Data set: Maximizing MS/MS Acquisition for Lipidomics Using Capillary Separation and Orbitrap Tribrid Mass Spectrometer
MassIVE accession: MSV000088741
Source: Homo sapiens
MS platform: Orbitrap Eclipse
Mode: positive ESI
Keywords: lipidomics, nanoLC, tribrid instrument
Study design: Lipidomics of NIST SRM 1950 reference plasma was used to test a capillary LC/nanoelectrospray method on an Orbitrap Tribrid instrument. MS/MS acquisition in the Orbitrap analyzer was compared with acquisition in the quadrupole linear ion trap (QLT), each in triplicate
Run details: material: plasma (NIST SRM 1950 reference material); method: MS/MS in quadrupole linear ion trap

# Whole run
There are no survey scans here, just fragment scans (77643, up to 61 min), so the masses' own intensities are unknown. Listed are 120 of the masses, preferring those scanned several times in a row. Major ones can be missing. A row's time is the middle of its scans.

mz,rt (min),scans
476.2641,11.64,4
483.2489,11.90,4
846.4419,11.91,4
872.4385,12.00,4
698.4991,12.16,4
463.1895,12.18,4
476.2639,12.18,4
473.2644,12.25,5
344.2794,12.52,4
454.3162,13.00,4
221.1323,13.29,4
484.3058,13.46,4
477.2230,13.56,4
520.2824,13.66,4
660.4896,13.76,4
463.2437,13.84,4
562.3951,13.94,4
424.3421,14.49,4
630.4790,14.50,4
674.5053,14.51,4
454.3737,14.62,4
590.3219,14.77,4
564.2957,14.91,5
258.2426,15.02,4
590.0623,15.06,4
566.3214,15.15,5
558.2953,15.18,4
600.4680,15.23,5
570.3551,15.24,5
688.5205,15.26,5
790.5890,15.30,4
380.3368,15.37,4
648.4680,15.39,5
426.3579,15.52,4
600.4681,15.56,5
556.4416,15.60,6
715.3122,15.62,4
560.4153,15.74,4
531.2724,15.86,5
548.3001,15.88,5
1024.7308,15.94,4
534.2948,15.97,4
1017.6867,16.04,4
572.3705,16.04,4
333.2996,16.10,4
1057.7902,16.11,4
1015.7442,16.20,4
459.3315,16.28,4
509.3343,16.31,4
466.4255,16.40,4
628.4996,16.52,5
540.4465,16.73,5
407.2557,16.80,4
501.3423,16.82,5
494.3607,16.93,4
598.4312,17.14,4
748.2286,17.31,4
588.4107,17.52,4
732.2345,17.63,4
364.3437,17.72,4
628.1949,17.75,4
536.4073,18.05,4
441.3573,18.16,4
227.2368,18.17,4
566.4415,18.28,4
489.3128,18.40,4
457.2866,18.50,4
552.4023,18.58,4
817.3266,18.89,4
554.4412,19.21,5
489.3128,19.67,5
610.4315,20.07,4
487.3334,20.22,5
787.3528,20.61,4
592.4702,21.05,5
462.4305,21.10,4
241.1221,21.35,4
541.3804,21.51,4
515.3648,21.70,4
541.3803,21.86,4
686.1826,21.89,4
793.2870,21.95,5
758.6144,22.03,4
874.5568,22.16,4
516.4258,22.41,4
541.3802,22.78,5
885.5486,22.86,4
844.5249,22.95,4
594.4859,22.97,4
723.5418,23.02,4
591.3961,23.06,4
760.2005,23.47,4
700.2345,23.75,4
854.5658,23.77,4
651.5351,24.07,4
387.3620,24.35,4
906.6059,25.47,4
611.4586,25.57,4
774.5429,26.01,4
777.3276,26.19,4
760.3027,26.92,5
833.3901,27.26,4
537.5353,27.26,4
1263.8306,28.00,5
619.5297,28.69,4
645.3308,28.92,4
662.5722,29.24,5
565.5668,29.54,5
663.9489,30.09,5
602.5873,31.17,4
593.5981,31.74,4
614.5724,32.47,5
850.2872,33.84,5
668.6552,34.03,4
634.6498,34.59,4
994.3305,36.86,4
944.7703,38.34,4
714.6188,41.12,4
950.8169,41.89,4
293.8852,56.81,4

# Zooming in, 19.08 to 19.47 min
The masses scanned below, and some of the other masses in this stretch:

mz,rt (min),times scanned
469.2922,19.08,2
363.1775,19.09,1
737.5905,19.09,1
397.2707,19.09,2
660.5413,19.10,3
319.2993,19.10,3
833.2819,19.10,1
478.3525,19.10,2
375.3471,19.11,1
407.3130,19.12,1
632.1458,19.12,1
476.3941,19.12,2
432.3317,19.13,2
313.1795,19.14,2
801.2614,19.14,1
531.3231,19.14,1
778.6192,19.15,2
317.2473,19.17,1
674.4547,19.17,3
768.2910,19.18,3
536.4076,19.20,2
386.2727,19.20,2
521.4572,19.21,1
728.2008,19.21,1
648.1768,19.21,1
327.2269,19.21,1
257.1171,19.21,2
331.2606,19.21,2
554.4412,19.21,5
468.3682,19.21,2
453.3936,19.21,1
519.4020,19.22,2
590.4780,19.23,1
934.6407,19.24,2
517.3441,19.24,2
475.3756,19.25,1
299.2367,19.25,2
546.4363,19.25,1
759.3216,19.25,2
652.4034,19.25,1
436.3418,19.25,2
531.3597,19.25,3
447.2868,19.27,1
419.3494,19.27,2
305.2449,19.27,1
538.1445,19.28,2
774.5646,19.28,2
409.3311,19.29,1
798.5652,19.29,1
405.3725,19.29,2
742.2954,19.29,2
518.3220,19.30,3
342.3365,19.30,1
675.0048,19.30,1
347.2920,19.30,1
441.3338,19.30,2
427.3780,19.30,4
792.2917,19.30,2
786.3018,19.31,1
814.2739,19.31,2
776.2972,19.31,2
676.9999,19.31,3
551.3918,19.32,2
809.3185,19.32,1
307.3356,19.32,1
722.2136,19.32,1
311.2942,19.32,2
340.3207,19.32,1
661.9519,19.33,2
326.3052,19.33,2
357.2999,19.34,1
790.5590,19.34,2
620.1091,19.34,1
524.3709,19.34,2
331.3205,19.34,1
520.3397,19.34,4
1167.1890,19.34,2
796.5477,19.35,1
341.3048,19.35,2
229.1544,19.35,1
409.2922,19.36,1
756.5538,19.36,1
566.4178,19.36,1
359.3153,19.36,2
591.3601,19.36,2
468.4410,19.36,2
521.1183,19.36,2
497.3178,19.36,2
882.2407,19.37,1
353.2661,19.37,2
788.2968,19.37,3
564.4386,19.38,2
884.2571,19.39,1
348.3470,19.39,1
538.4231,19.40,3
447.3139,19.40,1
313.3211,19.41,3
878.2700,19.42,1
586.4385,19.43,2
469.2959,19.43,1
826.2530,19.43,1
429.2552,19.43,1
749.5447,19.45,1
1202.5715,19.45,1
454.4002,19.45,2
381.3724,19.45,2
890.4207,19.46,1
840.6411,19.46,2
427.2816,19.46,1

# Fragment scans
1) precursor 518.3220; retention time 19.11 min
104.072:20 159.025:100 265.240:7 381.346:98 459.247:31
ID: Best ion formula, uncertain: C24H50NNaO7P+. This scan alone may not settle the call.

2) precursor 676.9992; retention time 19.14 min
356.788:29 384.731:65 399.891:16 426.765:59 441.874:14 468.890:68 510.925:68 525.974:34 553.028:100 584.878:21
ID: Reads as inorganic or metal-containing ion. Confidence 0.65.

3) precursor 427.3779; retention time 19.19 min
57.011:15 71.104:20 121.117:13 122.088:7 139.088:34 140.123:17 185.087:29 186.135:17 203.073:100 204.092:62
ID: Ion formula C26H51O4+; adduct and structure open. This scan alone may not settle the call. Much of the strong signal is not assigned to this ion.

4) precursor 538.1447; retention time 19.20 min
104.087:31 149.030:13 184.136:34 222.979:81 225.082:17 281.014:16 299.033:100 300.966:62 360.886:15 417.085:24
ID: Reads as siloxane background ion. This scan alone may not settle the call. Confidence 0.93.

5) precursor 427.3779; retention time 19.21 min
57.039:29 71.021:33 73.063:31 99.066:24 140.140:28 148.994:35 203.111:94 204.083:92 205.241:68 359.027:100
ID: Ion formula C26H51O4+; adduct and structure open. This scan alone may not settle the call. Much of the strong signal is not assigned to this ion.

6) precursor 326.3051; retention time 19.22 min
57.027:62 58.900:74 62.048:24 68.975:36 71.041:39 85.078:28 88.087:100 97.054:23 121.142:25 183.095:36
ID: Best ion formula, uncertain: C20H40NO2+.

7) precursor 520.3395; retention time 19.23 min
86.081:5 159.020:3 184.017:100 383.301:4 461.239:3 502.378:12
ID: Ion formula C26H51NO7P+; adduct and structure open. This scan alone may not settle the call.

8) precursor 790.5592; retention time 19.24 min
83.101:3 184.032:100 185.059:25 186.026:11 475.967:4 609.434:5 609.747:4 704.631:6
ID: Best ion formula, uncertain: C42H81NO10P+.

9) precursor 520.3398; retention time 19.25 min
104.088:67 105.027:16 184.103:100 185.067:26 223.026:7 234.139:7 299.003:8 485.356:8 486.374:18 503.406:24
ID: Ion formula C26H51NO7P+; adduct and structure open. This scan alone may not settle the call. Much of the strong signal is not assigned to this ion.

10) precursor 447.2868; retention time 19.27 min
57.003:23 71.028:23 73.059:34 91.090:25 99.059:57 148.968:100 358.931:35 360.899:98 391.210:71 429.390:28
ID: No confident match or formula.

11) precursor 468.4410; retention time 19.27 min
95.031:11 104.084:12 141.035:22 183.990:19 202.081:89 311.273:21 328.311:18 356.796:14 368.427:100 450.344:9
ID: Best ion formula, uncertain: C29H58NO3+. This scan alone may not settle the call.

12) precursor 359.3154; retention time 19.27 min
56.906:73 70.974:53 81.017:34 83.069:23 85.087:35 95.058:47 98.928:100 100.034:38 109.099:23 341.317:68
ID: Ion formula C21H43O4+; adduct and structure open. This scan alone may not settle the call. Much of the strong signal is not assigned to this ion.

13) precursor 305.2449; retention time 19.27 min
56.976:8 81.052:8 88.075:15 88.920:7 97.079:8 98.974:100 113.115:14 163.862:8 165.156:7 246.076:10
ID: Not annotated.

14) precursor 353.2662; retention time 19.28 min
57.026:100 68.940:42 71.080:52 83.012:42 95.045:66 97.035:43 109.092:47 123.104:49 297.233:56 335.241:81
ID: No annotation.

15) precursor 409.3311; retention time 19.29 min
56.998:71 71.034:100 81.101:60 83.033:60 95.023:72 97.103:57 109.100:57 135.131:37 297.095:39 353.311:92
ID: Best ion formula, uncertain: C25H45O4+. May be an in-source fragment.

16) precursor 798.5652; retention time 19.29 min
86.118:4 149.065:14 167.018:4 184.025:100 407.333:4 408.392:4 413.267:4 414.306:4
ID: Best ion formula, uncertain: C44H81NO9P+. This scan alone may not settle the call.

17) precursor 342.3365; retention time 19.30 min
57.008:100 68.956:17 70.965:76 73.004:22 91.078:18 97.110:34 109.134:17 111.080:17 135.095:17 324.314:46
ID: Ion formula C21H44NO2+; adduct and structure open. This scan alone may not settle the call. Much of the strong signal is not assigned to this ion.

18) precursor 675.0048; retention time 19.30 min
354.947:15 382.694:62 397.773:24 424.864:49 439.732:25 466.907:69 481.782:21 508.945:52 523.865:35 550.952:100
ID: Reads as inorganic or metal-containing ion. Confidence 0.65.

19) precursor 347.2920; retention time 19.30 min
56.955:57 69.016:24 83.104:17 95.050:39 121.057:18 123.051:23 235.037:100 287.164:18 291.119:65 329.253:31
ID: Best ion formula, uncertain: C21H40NaO2+. Another ion of the same compound would help confirm this.

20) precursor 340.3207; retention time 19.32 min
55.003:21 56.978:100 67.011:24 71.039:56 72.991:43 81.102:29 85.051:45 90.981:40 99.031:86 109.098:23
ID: Best ion formula, uncertain: C21H42NO2+. Much of the strong signal is not assigned to this ion.

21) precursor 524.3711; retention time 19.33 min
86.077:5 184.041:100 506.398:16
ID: Ion formula C26H55NO7P+; adduct and structure open. This scan alone may not settle the call.

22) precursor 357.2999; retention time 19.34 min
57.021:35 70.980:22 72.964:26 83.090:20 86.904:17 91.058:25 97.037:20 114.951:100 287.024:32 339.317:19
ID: Best ion formula, uncertain: C21H41O4+. This scan alone may not settle the call. Much of the strong signal is not assigned to this ion.

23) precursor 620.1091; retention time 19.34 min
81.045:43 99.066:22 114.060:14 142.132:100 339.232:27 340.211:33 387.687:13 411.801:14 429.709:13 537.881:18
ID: No annotation.

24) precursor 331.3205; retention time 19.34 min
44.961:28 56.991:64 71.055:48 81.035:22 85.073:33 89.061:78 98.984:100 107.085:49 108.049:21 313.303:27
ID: Unknown.

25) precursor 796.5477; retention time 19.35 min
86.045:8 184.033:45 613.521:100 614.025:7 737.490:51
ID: Best ion formula, uncertain: C42H80NNaO9P+. Another ion of the same compound would help confirm this.

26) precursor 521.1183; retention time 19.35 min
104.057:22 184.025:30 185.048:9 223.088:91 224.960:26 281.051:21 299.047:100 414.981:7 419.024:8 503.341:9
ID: Reads as siloxane background ion. This scan alone may not settle the call. Confidence 0.93.

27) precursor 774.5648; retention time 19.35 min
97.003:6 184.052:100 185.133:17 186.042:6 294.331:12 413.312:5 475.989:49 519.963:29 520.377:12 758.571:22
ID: Tentatively the lipid PS 36:0 (C42H82NO10P, [M+H-H2O]+).

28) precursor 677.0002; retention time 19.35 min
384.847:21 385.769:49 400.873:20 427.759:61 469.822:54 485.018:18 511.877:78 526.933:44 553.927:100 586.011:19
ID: Reads as inorganic or metal-containing ion. Confidence 0.65.

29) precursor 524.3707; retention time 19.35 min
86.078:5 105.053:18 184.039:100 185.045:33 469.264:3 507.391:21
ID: Best ion formula, uncertain: C26H55NO7P+.

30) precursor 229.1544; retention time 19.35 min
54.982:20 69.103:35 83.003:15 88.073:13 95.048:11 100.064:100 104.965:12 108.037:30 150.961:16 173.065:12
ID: Best ion formula, uncertain: C11H21N2O3+. This scan alone may not settle the call.

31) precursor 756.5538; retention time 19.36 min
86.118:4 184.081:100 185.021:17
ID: Best ion formula, uncertain: C42H79NO8P+.

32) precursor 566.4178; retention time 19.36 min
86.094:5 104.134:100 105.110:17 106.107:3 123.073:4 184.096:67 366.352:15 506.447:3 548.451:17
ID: Best ion formula, uncertain: C29H61NO7P+.

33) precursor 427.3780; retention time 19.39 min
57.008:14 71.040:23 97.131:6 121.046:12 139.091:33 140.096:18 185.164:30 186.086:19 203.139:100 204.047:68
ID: Ion formula C26H51O4+; adduct and structure open. This scan alone may not settle the call. Much of the strong signal is not assigned to this ion.

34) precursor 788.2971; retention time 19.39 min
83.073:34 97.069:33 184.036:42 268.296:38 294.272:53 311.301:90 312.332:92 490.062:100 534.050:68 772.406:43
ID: Best ion formula, uncertain: C35H50NO19+. Much of the strong signal is not assigned to this ion.

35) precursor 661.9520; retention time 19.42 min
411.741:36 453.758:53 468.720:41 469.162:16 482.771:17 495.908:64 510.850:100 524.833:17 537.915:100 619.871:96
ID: Reads as inorganic or metal-containing ion. Confidence 0.65.

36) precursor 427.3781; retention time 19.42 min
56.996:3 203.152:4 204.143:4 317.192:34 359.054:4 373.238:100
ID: Ion formula C26H51O4+; adduct and structure open. This scan alone may not settle the call. Much of the strong signal is not assigned to this ion.

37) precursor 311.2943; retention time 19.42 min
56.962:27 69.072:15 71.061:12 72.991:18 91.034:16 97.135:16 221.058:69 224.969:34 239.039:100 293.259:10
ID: Best ion formula, uncertain: C20H39O2+. Much of the strong signal is not assigned to this ion.

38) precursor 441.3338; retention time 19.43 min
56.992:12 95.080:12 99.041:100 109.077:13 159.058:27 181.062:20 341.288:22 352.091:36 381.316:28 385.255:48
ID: Best ion formula, uncertain: C27H46NaO3+.

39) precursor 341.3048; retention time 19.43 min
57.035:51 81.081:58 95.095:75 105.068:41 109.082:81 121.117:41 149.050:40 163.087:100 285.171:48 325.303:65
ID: Best ion formula, uncertain: C21H41O3+. This scan alone may not settle the call. Much of the strong signal is not assigned to this ion.

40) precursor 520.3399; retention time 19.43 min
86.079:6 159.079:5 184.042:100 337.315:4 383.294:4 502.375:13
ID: Best ion formula, uncertain: C26H51NO7P+. This scan alone may not settle the call.

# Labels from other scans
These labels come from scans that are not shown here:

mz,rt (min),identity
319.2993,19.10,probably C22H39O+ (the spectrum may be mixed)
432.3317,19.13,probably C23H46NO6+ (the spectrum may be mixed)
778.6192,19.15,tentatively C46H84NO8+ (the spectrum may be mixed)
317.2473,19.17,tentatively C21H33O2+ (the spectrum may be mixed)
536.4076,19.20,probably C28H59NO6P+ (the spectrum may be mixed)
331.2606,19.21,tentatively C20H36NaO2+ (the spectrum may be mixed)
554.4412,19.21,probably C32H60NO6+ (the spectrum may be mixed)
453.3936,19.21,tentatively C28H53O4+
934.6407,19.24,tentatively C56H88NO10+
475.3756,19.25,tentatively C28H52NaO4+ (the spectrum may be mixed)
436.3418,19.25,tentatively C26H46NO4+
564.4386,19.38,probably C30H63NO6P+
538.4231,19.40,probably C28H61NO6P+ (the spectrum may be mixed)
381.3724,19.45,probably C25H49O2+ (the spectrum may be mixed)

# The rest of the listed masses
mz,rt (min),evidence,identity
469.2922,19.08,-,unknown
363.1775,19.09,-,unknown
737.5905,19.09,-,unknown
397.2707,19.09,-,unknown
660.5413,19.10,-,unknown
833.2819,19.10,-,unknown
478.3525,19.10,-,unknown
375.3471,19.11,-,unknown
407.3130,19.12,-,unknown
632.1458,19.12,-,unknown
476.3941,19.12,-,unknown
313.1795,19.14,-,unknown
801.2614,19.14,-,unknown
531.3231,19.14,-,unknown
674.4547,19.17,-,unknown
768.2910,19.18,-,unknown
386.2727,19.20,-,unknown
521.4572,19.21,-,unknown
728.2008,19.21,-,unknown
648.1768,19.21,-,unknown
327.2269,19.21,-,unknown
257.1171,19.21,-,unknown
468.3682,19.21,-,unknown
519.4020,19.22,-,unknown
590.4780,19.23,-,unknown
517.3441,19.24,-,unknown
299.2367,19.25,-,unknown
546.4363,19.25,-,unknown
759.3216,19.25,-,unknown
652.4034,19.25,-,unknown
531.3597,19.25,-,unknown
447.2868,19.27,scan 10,unknown
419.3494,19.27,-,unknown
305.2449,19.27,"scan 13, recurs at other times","unknown (perhaps background, or a peak's tail)"
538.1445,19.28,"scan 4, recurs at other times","probably a siloxane background ion (perhaps background, or a peak's tail)"
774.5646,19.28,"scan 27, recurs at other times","tentatively PS 36:0, C42H82NO10P [M+H-H2O]+ (perhaps background, or a peak's tail)"
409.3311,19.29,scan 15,tentatively C25H45O4+
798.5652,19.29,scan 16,tentatively C44H81NO9P+
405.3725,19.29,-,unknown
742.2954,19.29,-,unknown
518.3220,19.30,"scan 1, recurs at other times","tentatively C24H50NNaO7P+ (perhaps background, or a peak's tail)"
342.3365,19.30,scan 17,probably C21H44NO2+ (the spectrum may be mixed)
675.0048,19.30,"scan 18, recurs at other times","probably an inorganic or metal-containing ion (perhaps background, or a peak's tail)"
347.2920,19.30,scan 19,tentatively C21H40NaO2+
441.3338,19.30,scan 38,tentatively C27H46NaO3+
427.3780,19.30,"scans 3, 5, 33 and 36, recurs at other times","probably C26H51O4+ (the spectrum may be mixed) (perhaps background, or a peak's tail)"
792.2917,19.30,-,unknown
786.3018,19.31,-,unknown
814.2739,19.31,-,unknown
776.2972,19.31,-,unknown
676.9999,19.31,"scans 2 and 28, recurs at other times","probably an inorganic or metal-containing ion (perhaps background, or a peak's tail)"
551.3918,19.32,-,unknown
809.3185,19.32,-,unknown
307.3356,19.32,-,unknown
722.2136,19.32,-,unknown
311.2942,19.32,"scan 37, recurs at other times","tentatively C20H39O2+ (the spectrum may be mixed) (perhaps background, or a peak's tail)"
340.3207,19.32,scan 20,tentatively C21H42NO2+ (the spectrum may be mixed)
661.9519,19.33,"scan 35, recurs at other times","probably an inorganic or metal-containing ion (perhaps background, or a peak's tail)"
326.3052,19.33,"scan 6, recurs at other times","tentatively C20H40NO2+ (perhaps background, or a peak's tail)"
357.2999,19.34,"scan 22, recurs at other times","tentatively C21H41O4+ (the spectrum may be mixed) (perhaps background, or a peak's tail)"
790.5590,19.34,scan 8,tentatively C42H81NO10P+
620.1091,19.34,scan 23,unknown
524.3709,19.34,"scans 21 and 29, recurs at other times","probably C26H55NO7P+ (perhaps background, or a peak's tail)"
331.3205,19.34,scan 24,unknown
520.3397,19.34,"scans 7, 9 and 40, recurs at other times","probably C26H51NO7P+ (perhaps background, or a peak's tail)"
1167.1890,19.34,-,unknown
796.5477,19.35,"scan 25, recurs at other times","tentatively C42H80NNaO9P+ (perhaps background, or a peak's tail)"
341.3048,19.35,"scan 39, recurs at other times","tentatively C21H41O3+ (the spectrum may be mixed) (perhaps background, or a peak's tail)"
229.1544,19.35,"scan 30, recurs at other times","tentatively C11H21N2O3+ (perhaps background, or a peak's tail)"
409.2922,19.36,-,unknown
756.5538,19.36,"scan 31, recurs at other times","tentatively C42H79NO8P+ (perhaps background, or a peak's tail)"
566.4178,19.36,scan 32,tentatively C29H61NO7P+
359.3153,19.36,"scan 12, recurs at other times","probably C21H43O4+ (the spectrum may be mixed) (perhaps background, or a peak's tail)"
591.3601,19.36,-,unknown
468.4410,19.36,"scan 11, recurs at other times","tentatively C29H58NO3+ (perhaps background, or a peak's tail)"
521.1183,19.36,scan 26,probably a siloxane background ion
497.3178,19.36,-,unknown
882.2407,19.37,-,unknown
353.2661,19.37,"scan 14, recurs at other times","unknown (perhaps background, or a peak's tail)"
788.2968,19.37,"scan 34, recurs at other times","tentatively C35H50NO19+ (the spectrum may be mixed) (perhaps background, or a peak's tail)"
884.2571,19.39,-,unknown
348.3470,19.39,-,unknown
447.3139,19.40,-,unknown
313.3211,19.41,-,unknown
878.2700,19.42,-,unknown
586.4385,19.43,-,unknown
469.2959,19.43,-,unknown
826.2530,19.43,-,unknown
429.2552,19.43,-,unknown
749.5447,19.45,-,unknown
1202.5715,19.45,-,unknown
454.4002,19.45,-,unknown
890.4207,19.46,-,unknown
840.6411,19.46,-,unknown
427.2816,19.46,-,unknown